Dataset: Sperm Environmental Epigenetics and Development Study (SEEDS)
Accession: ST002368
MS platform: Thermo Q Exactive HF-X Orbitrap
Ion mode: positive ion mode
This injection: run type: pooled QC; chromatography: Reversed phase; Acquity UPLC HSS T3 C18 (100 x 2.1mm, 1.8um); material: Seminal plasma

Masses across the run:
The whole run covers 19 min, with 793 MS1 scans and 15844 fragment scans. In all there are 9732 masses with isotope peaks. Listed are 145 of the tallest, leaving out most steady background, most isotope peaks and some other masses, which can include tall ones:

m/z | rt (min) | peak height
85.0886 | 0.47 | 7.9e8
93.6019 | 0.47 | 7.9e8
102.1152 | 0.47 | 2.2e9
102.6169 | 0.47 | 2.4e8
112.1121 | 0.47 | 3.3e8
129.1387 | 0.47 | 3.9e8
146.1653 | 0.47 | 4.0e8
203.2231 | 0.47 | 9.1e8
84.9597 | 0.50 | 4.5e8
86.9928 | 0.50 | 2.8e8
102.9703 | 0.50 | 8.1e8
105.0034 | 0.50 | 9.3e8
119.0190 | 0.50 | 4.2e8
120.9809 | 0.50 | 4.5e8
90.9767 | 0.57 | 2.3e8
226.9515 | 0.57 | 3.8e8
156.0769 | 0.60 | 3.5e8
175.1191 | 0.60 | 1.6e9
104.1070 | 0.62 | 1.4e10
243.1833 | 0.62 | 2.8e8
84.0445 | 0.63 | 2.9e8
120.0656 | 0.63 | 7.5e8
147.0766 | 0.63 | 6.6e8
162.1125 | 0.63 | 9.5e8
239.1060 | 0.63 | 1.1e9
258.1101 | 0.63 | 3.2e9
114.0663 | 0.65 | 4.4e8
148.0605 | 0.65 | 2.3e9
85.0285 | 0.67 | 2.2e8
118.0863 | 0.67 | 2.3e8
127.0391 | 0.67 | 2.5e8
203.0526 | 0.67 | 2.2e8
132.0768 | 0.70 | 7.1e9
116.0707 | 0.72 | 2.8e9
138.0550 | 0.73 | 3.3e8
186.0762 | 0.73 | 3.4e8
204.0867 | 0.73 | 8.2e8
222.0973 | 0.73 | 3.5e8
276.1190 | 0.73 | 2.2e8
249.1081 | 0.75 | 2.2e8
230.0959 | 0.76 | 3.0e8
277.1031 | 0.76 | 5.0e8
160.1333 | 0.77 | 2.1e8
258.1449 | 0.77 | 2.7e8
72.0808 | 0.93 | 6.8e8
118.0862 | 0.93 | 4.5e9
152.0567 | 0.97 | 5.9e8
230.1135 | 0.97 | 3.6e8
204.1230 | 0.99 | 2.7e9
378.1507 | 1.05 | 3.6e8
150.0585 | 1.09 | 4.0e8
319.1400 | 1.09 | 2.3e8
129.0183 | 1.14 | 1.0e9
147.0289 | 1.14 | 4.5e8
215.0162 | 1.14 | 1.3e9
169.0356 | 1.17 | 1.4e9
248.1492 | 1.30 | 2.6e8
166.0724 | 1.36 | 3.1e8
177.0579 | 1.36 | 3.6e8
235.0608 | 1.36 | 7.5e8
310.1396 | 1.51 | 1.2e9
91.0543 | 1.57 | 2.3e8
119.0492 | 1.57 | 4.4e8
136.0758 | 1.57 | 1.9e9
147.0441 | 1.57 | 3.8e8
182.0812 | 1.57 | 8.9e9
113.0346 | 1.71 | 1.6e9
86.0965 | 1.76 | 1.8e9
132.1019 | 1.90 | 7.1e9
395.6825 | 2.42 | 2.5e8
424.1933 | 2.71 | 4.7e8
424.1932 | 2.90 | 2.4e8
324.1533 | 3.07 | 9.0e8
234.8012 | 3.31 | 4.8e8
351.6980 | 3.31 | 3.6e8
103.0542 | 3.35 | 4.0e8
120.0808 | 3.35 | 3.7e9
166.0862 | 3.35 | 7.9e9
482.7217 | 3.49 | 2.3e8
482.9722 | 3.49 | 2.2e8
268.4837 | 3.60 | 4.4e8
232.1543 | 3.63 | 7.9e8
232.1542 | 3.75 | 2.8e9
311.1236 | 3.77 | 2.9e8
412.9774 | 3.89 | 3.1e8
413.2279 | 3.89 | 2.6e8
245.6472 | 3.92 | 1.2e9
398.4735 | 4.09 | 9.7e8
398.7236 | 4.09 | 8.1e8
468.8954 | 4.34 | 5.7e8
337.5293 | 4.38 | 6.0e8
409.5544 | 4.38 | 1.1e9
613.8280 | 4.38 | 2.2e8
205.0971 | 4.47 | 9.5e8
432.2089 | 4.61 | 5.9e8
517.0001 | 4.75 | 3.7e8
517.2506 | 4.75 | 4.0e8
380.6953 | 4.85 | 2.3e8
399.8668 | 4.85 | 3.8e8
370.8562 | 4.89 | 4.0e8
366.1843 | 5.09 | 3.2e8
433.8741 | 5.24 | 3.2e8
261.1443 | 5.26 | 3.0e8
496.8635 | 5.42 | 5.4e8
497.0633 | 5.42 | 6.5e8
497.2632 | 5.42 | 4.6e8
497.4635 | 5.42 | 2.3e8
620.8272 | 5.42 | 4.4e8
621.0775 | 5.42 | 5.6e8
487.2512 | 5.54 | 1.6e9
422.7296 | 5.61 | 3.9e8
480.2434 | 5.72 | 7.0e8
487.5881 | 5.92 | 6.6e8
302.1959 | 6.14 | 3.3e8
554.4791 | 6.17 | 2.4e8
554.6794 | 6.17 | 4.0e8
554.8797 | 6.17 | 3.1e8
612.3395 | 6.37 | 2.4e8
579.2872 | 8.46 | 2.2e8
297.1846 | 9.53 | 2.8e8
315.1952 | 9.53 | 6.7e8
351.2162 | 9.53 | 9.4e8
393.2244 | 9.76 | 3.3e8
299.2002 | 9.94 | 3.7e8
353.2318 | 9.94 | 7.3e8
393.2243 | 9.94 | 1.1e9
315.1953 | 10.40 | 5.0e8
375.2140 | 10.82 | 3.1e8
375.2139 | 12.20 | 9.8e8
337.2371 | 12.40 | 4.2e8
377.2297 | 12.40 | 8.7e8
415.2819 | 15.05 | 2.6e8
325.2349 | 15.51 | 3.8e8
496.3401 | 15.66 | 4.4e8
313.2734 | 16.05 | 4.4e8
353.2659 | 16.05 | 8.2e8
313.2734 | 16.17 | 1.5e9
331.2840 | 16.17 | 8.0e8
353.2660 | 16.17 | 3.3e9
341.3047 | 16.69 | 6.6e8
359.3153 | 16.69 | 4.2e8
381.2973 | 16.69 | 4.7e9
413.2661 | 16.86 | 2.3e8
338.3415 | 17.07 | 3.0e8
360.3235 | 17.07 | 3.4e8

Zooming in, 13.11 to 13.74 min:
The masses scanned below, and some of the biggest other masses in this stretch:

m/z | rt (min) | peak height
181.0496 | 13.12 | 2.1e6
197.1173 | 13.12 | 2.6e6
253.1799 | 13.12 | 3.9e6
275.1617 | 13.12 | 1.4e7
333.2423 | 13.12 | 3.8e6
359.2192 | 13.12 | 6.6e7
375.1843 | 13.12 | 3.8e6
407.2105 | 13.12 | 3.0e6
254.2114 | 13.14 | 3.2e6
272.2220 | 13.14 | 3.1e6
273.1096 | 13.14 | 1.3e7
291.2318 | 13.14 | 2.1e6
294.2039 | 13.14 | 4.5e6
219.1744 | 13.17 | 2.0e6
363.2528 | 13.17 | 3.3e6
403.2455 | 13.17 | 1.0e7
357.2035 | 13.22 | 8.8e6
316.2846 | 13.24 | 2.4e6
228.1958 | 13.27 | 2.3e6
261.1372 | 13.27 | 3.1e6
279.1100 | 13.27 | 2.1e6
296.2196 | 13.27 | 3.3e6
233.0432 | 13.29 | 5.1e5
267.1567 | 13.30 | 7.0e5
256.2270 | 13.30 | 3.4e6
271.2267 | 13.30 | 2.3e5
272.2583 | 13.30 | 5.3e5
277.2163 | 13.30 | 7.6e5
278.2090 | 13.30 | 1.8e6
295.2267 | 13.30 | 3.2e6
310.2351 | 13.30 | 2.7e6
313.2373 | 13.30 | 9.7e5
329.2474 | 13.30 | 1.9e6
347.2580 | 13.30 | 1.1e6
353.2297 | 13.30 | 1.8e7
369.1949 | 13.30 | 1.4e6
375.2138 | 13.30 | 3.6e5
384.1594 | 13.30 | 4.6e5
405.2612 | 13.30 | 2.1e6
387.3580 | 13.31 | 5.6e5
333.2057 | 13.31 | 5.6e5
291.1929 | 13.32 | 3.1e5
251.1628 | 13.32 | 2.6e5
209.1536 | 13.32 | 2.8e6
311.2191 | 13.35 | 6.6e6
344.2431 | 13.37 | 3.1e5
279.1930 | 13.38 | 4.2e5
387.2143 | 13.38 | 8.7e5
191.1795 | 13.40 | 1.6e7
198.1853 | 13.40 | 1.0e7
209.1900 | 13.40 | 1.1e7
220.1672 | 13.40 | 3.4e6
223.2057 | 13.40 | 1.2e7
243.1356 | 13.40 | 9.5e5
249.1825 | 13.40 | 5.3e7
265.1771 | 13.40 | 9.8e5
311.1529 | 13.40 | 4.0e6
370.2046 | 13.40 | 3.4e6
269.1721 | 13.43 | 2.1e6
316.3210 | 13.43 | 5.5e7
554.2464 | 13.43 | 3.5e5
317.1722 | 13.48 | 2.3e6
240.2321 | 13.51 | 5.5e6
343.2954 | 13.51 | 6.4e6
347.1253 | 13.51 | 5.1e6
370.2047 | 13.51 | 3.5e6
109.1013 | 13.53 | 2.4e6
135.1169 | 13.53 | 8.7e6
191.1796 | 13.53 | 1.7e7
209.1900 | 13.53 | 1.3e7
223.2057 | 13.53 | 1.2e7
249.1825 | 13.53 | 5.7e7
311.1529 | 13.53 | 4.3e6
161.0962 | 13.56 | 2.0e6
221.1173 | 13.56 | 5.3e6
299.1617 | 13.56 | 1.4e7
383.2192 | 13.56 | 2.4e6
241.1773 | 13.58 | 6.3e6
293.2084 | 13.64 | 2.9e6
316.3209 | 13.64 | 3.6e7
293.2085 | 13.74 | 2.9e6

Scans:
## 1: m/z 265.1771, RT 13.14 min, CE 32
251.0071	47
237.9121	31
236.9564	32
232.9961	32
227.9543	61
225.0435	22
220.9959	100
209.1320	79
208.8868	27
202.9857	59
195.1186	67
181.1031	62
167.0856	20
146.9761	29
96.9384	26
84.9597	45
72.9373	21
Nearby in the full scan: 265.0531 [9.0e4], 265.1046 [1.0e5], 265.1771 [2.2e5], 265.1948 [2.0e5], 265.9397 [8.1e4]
Best ion formula, uncertain: C14H26NaO3+. Another ion of the same compound would help confirm this. The spectrum may be mixed.

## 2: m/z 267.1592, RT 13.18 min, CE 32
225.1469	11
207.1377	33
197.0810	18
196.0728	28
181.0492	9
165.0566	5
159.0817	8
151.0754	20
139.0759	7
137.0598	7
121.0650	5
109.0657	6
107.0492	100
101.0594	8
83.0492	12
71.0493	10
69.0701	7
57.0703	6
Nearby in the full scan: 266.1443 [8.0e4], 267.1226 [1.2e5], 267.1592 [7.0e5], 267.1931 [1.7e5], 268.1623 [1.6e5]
Losses from the precursor: C2H4O2 to 207.1377. Tentative formulas, best first: C15H23O4+, score 0.82. If C15H23O4+: assigned ions: 207.1377 C13H19O2+, 197.0810 C10H13O4+, 181.0492 C9H9O4+, 151.0754 C9H11O2+, 139.0759 C8H11O2+, 137.0598 C8H9O2+, 121.0650 C8H9O+, 109.0657 C7H9O+, 107.0492 C7H7O+, 101.0594 C5H9O2+, 83.0492 C5H7O+, 71.0493 C4H7O+, 69.0701 C5H9+, 57.0703 C4H9+.

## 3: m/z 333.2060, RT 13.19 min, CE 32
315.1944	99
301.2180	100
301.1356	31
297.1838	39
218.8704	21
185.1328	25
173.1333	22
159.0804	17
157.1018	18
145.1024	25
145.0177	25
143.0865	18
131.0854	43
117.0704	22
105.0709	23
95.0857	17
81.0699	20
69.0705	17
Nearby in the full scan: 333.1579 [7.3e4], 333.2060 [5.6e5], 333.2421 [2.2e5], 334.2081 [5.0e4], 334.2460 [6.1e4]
Ion formula C20H29O4+; adduct and structure open. Possibly formed in the source. Estimated probability 1.00.
Peak formulas, by exact mass: 69.0705 C5H9+; 81.0699 C6H9+; 95.0857 C7H11+; 105.0709 C8H9+; 117.0704 C9H9+; 131.0854 C10H11+; 143.0865 C11H11+; 157.1018 C12H13+; 159.0804 C11H11O+; 173.1333 C13H17+; 185.1328 C14H17+

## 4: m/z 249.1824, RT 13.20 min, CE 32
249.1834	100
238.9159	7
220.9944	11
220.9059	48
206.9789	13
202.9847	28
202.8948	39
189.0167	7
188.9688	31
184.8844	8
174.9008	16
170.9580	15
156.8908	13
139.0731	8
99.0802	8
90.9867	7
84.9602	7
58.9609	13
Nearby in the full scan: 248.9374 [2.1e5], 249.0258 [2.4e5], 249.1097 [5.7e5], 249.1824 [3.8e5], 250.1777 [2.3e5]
Reads as inorganic or metal-containing ion. Estimated probability 0.80. The spectrum may be mixed.

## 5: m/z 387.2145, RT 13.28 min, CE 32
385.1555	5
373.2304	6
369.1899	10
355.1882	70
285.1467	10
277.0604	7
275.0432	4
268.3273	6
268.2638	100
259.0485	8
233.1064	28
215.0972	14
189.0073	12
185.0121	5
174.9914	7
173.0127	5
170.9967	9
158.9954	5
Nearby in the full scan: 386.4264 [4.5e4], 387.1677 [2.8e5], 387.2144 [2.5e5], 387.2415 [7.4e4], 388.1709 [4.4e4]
Ion formula C21H32NaO5+; adduct and structure open. This scan alone may not settle the call. The spectrum may be mixed.

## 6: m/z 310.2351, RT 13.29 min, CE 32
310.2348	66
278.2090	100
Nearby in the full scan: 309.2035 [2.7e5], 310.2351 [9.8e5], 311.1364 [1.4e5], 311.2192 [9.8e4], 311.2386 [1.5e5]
Best ion formula, uncertain: C16H33NNaO3+. Estimated probability 0.68.
Peak formulas, by exact mass: 278.2090 C15H29NNaO2+ loss of CH4O; 310.2348 C16H33NNaO3+ (precursor)

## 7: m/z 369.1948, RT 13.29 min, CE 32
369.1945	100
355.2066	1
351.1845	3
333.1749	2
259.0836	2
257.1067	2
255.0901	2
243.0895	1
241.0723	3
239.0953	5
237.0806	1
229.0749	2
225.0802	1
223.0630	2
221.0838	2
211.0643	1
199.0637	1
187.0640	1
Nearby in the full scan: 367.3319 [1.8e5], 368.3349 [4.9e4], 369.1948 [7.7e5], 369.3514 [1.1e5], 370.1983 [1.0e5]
Losses from the precursor: H2O to 351.1845, 2 H2O to 333.1749.

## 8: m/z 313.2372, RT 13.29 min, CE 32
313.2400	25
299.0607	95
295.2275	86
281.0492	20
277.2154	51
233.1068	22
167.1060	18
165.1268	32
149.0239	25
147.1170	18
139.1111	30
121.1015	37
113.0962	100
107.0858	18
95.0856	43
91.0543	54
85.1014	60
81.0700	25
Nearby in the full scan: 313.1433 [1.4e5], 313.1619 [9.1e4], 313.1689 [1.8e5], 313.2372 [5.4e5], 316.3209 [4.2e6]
Losses from the precursor: H2O to 295.2275, 2 H2O to 277.2154. By mass alone: 121.1015 C9H13+, 113.0962 C7H13O+, 107.0858 C8H11+, 95.0856 C7H11+, 91.0543 C7H7+, 85.1014 C6H13+, 81.0700 C6H9+. Possible markers: 91.0543 (benzyl or tropylium). The spectrum may be mixed.

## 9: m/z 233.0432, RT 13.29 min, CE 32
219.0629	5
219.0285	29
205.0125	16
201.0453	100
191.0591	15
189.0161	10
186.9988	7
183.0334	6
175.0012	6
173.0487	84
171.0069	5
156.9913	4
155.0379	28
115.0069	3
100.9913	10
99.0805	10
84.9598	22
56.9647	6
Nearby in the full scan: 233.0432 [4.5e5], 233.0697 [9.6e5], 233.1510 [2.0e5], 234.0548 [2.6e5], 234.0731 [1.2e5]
Unassigned. The spectrum may be mixed.

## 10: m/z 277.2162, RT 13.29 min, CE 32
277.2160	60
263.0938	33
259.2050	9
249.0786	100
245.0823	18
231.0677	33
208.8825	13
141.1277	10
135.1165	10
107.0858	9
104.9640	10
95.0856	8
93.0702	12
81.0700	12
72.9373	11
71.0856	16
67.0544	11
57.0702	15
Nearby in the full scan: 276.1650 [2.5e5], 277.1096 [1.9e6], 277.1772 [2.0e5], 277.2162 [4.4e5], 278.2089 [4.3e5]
Ion formula C18H29O2+; adduct and structure open. Much of the strong signal is not assigned to this ion. The spectrum may be mixed.

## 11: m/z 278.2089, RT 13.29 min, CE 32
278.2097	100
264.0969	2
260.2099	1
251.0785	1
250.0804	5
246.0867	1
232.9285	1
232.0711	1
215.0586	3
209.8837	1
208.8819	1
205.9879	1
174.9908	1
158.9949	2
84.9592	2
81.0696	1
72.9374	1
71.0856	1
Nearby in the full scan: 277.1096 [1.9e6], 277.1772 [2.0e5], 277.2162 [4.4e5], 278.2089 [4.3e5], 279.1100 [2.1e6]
Appears at about the same time as scan 6, which has this ion among its fragments, so it may be a piece formed before the scan. Without that clue: Ion formula C15H29NNaO2+; adduct and structure open. Another ion of the same compound would help confirm this.

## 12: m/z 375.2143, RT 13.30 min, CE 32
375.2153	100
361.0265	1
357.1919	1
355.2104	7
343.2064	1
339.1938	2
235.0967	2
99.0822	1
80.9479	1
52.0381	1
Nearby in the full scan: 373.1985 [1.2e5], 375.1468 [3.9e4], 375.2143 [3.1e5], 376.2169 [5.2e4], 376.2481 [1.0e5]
Ion formula C20H32NaO5+; adduct and structure open. This scan alone may not settle the call.

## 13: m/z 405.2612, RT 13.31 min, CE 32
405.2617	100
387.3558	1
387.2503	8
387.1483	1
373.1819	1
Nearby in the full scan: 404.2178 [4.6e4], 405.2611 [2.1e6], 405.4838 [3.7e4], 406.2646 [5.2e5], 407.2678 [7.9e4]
Best ion formula, uncertain: C22H38NaO5+. Estimated probability 0.73.
Peak formulas, by exact mass: 387.2503 C22H36NaO4+ loss of H2O; 405.2617 C22H38NaO5+ (precursor)
Ranked candidates for C22H38O5 [M+Na]+: 0.14 misoprostol, CCCCC(C)(O)CC=CC1C(O)CC(=O)C1CCCCCCC(=O)OC; 0.09 15(R)-15-methyl Prostaglandin F2-alpha methyl ester, CCCCCC(C)(O)C=CC1C(O)CC(O)C1CC=CCCCC(=O)OC; 0.77 not listed

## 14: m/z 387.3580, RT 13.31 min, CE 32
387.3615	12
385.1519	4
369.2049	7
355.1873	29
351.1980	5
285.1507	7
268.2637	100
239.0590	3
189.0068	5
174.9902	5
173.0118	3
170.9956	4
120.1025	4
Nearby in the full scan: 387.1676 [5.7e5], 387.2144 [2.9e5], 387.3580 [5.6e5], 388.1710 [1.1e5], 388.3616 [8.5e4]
Likely CCCCCCCCCCCCCC(=O)NCCC[N+](C)(C)CC(O)CO or a close isomer (C22H47N2O3, [M]+). Estimated probability 0.74. Likely class: Fatty Acyls. This scan alone may not settle the call. The spectrum may be mixed.
Peak formulas, by exact mass: 268.2637 C17H34NO+; 387.3615 C22H47N2O3+ (precursor)

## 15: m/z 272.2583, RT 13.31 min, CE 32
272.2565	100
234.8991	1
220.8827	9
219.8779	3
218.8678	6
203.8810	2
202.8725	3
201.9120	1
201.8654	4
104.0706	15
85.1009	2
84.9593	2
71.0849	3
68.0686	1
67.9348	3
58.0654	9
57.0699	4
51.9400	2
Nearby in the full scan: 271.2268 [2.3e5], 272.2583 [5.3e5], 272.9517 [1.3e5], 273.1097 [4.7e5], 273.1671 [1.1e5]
By mass alone: 104.0706 C4H10NO2+, 85.1009 C6H13+, 58.0654 C3H8N+, 57.0699 C4H9+.

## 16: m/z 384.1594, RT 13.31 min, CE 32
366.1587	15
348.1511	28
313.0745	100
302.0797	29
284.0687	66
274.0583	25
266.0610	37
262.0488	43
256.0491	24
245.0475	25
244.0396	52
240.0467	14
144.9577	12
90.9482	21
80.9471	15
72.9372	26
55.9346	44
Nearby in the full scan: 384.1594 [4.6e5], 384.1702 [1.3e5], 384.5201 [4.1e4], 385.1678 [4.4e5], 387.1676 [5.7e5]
Probably not a sample metabolite as such: iron adduct ion, FeC18H32O5+. Estimated probability 0.64.

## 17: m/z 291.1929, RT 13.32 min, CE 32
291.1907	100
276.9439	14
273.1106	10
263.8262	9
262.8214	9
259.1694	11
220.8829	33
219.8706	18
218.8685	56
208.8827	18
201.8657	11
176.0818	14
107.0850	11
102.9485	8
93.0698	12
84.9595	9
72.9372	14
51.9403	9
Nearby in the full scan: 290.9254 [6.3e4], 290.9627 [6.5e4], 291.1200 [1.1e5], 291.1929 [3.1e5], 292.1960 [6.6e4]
Reads as inorganic or metal-containing ion. Estimated probability 0.80.

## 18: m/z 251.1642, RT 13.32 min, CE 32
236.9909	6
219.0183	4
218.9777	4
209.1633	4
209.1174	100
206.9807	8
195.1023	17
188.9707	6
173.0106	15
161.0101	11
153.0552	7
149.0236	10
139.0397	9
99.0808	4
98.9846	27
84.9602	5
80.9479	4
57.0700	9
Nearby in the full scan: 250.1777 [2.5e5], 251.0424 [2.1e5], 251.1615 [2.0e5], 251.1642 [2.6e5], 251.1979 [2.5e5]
Ion C15H23O3+, likely [M+H]+ of C15H22O3; structure open. Estimated probability 0.76. The spectrum may be mixed.
Peak formulas, by exact mass: 57.0700 C4H9+; 99.0808 C6H11O+; 139.0397 C7H7O3+; 153.0552 C8H9O3+ loss of C7H14; 195.1023 C11H15O3+ loss of C4H8; 209.1174 C12H17O3+ loss of C3H6

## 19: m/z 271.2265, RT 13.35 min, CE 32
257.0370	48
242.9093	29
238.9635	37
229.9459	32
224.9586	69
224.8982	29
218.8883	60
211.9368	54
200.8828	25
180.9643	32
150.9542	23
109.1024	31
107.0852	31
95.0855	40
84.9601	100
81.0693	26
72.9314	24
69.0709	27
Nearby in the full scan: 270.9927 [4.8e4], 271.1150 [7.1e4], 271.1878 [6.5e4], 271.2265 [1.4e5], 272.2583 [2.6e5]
Best ion formula, uncertain: C16H31O3+. This scan alone may not settle the call. Much of the strong signal is not assigned to this ion. The spectrum may be mixed.

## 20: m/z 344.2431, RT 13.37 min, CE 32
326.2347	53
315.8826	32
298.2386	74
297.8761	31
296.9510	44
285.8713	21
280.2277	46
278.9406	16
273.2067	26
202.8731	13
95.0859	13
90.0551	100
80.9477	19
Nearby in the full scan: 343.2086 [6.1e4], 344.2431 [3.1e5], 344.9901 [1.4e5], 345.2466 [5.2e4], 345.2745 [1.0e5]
Losses from the precursor: CH2O2 to 298.2386, CH2O2 + H2O to 280.2277. By mass alone: 95.0859 C7H11+, 90.0551 C3H8NO2+.

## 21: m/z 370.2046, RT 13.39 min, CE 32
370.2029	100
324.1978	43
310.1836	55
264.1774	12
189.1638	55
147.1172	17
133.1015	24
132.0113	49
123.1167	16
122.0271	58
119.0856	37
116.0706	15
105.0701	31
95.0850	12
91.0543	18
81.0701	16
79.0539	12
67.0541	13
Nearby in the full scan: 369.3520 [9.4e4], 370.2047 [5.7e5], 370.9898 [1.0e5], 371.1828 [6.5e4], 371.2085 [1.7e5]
Ion C19H32NO4S+, likely [M+H]+ of C19H31NO4S; structure open. Estimated probability 0.92. Likely class: Carboxylic acids and derivatives.
Peak formulas, by exact mass: 67.0541 C5H7+; 79.0539 C6H7+; 81.0701 C6H9+; 91.0543 C7H7+; 95.0850 C7H11+; 105.0701 C8H9+; 116.0706 C5H10NO2+; 119.0856 C9H11+; 122.0271 C3H8NO2S+; 123.1167 C9H15+; 132.0113 C4H6NO2S+; 133.1015 C10H13+; 147.1172 C11H15+; 189.1638 C14H21+; 264.1774 C16H26NS+; 310.1836 C17H28NO2S+ loss of C2H4O2; 370.2029 C19H32NO4S+ (precursor)

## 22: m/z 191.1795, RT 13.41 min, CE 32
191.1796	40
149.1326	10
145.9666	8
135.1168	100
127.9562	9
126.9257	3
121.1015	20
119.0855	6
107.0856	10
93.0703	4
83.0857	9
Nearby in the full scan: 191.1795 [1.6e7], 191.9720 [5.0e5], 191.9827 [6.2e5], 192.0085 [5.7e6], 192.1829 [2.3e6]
Ion formula C14H23+; adduct and structure open. Estimated probability 1.00.
Peak formulas, by exact mass: 83.0857 C6H11+; 93.0703 C7H9+ loss of C7H14; 107.0856 C8H11+ loss of C6H12; 119.0855 C9H11+ loss of C5H12; 121.1015 C9H13+ loss of C5H10; 135.1168 C10H15+ loss of C4H8; 149.1326 C11H17+ loss of C3H6; 191.1796 C14H23+ (precursor)
Ranked candidates for C14H24O [M+H-H2O]+: 0.04 CC(C)=CC1(O)C2(C)CCC(C2)C1(C)C; 0.04 2-methyl-4-(2,6,6-trimethylcyclohexen-1-yl)but-3-en-2-ol, CC1=C(C=CC(C)(C)O)C(C)(C)CCC1; 0.03 1,2,3,3,5,6-hexamethylbicyclo[2.2.2]oct-5-en-2-ol, CC1=C(C)C2(C)CCC1C(C)(C)C2(C)O; 0.89 not listed

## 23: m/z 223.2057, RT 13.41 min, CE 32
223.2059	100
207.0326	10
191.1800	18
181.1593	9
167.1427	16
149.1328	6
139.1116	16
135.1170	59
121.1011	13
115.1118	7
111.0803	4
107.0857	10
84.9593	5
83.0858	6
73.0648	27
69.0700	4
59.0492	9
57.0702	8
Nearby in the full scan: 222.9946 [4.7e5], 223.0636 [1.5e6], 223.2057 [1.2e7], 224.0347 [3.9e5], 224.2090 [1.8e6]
Ion formula C15H27O+; adduct and structure open. Estimated probability 1.00.
Peak formulas, by exact mass: 57.0702 C4H9+; 59.0492 C3H7O+; 69.0700 C5H9+; 73.0648 C4H9O+; 83.0858 C6H11+; 107.0857 C8H11+; 111.0803 C7H11O+; 115.1118 C7H15O+; 121.1011 C9H13+; 135.1170 C10H15+ loss of C5H12O; 139.1116 C9H15O+ loss of C6H12; 149.1328 C11H17+ loss of C4H10O; 167.1427 C11H19O+ loss of C4H8; 181.1593 C12H21O+ loss of C3H6; 191.1800 C14H23+ loss of CH4O; 223.2059 C15H27O+ (precursor)

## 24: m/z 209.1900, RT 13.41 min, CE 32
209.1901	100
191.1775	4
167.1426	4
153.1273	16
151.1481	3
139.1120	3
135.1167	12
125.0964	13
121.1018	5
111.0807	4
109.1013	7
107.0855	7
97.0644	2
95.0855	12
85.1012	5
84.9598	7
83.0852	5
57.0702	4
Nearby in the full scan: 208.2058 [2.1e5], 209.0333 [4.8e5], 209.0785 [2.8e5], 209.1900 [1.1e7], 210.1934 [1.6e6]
Ion formula C14H25O+; adduct and structure open. Estimated probability 1.00.
Peak formulas, by exact mass: 57.0702 C4H9+; 83.0852 C6H11+; 85.1012 C6H13+; 95.0855 C7H11+; 97.0644 C6H9O+; 107.0855 C8H11+; 109.1013 C8H13+; 111.0807 C7H11O+ loss of C7H14; 121.1018 C9H13+ loss of C5H12O; 125.0964 C8H13O+ loss of C6H12; 135.1167 C10H15+ loss of C4H10O; 139.1120 C9H15O+ loss of C5H10; 151.1481 C11H19+ loss of C3H6O; 153.1273 C10H17O+ loss of C4H8; 167.1426 C11H19O+ loss of C3H6; 209.1901 C14H25O+ (precursor)

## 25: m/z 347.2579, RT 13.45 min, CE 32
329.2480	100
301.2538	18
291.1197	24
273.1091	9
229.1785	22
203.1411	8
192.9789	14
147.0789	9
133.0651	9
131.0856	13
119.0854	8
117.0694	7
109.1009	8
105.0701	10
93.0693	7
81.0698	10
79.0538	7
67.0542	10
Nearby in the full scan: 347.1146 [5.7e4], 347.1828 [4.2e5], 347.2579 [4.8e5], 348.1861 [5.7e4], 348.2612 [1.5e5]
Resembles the [M+H-H2O]+ spectrum of Prostaglandin A1 (CCCCCC(O)C=CC1C=CC(=O)C1CCCCCCC(=O)O, m/z 319.2268); the precursor differs by +C2H4. That gives C22H35O3+. Treat the relationship as a lead only.
Peak formulas, by exact mass: 67.0542 C5H7+; 79.0538 C6H7+; 81.0698 C6H9+; 93.0693 C7H9+; 105.0701 C8H9+; 109.1009 C8H13+; 117.0694 C9H9+; 119.0854 C9H11+; 131.0856 C10H11+; 133.0651 C9H9O+; 301.2538 C21H33O+ loss of CH2O2; 329.2480 C22H33O2+ loss of H2O

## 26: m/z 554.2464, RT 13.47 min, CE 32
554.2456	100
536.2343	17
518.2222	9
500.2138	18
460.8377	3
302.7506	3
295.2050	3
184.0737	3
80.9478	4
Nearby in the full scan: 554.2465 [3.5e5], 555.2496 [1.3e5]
Losses from the precursor: 3 H2O to 500.2138. Tentative formulas, best first: C23H40NO14+, score 0.55. If right, neutral C23H39NO14, [M+H]+. If C23H40NO14+: peaks explained: 536.2343 C23H38NO13+, 518.2222 C23H36NO12+, 500.2138 C23H34NO11+, 295.2050 C21H27O+.

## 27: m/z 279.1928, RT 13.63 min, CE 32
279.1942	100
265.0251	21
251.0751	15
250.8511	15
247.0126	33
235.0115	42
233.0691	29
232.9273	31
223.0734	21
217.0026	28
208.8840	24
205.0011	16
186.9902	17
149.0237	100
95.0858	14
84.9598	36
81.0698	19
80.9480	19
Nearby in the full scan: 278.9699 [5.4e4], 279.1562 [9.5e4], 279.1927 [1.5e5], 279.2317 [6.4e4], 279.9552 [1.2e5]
Best ion formula, uncertain: C15H28NaO3+. Another ion of the same compound would help confirm this. Much of the strong signal is not assigned to this ion. The spectrum may be mixed.

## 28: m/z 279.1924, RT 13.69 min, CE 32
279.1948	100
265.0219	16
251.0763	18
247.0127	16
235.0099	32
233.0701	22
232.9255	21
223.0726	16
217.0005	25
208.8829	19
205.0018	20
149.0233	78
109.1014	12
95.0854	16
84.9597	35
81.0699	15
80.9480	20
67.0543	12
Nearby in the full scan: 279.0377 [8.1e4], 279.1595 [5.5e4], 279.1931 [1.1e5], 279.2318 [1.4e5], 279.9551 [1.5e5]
By mass alone: 109.1014 C8H13+, 95.0854 C7H11+, 81.0699 C6H9+, 67.0543 C5H7+. The spectrum may be mixed.

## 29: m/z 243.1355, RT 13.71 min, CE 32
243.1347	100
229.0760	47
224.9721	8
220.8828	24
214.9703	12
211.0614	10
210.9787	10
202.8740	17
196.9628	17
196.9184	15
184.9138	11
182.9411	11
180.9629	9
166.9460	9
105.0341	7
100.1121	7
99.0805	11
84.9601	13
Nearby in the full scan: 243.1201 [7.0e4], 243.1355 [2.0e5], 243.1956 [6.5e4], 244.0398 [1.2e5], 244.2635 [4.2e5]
By mass alone: 100.1121 C6H14N+, 99.0805 C6H11O+. The spectrum may be mixed.

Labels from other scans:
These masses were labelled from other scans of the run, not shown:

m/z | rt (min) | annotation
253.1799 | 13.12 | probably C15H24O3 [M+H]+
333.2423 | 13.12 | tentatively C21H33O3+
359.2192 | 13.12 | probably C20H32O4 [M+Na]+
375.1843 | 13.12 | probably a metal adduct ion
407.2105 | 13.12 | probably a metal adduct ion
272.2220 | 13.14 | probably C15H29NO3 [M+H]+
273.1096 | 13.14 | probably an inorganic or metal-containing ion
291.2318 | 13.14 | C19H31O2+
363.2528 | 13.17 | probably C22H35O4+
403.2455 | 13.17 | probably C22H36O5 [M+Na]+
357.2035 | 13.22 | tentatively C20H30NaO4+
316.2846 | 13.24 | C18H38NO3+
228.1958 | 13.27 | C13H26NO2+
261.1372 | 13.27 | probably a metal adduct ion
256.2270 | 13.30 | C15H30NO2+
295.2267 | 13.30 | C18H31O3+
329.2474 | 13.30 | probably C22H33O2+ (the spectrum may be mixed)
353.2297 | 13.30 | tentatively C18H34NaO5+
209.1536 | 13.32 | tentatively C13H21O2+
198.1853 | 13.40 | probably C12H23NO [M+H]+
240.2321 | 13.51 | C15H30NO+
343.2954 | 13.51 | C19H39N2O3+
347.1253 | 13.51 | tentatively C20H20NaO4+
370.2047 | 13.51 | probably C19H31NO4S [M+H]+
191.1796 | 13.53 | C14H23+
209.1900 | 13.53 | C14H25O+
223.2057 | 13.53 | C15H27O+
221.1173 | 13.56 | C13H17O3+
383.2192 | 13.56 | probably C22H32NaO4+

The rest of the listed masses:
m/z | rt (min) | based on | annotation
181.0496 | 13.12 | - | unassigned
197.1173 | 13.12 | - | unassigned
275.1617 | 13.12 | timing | probably [M+Na]+ of the molecule that gives 253.1799 (C15H24O3)
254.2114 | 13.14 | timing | probably [M+H-H2O]+ of the molecule that gives 272.2220 (C15H29NO3)
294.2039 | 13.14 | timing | probably [M+Na]+ of the molecule that gives 272.2220 (C15H29NO3)
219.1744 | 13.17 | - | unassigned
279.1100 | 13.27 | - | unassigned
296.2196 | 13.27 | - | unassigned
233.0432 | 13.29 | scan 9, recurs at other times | unassigned (perhaps background, or a peak's tail)
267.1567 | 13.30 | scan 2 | unassigned
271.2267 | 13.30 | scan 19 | tentatively C16H31O3+ (the spectrum may be mixed)
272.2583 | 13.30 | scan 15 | unassigned
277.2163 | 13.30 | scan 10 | probably C18H29O2+ (the spectrum may be mixed)
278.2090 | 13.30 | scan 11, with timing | C15H29NNaO2+, probably an in-source fragment of the molecule that gives 310.2351 (tentatively C16H33NNaO3+)
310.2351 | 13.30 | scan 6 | tentatively C16H33NNaO3+
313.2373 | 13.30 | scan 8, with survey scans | probably an isotope peak of 310.2351
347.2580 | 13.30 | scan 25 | C22H35O3+
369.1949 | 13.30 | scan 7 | unassigned
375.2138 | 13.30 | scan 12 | probably C20H32NaO5+
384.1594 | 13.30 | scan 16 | probably an iron adduct ion
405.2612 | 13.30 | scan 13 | tentatively C22H38NaO5+
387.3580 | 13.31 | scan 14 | likely CCCCCCCCCCCCCC(=O)NCCC[N+](C)(C)CC(O)CO or an isomer, C22H47N2O3 [M]+ (the spectrum may be mixed), usually a lab contaminant
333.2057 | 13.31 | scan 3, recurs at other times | C20H29O4+ (perhaps background, or a peak's tail)
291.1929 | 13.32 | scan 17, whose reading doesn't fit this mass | unassigned
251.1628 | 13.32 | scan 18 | probably C15H22O3 [M+H]+ (the spectrum may be mixed)
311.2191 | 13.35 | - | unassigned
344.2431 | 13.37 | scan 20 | unassigned
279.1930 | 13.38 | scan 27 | tentatively C15H28NaO3+ (the spectrum may be mixed)
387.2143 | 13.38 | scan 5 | probably C21H32NaO5+ (the spectrum may be mixed)
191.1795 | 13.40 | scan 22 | C14H23+
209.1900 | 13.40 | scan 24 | C14H25O+
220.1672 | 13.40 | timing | probably [M+Na]+ of the molecule that gives 198.1853 (C12H23NO)
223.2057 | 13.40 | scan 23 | C15H27O+
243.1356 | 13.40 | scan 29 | unassigned
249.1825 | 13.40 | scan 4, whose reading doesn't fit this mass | unassigned
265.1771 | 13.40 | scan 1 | tentatively C14H26NaO3+ (the spectrum may be mixed)
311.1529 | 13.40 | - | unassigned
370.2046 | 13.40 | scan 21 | probably C19H31NO4S [M+H]+
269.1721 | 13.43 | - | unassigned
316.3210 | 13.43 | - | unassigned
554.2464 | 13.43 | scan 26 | unassigned
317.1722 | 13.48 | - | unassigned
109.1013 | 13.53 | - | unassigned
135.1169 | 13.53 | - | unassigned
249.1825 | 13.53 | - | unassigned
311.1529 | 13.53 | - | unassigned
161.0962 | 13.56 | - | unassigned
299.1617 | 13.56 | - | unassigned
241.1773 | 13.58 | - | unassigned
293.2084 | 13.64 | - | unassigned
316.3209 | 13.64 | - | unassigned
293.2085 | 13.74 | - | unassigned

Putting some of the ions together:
- At 13.12 min, 2 masses probably come from one molecule, C15H24O3: 253.1799 [M+H]+ and 275.1617 [M+Na]+.
- At 13.14 min, 3 masses probably come from one molecule, C15H29NO3: 272.2220 [M+H]+, 294.2039 [M+Na]+ and 254.2114 [M+H-H2O]+.
- At 13.40 min, 2 masses probably come from one molecule, C12H23NO: 198.1853 [M+H]+ and 220.1672 [M+Na]+.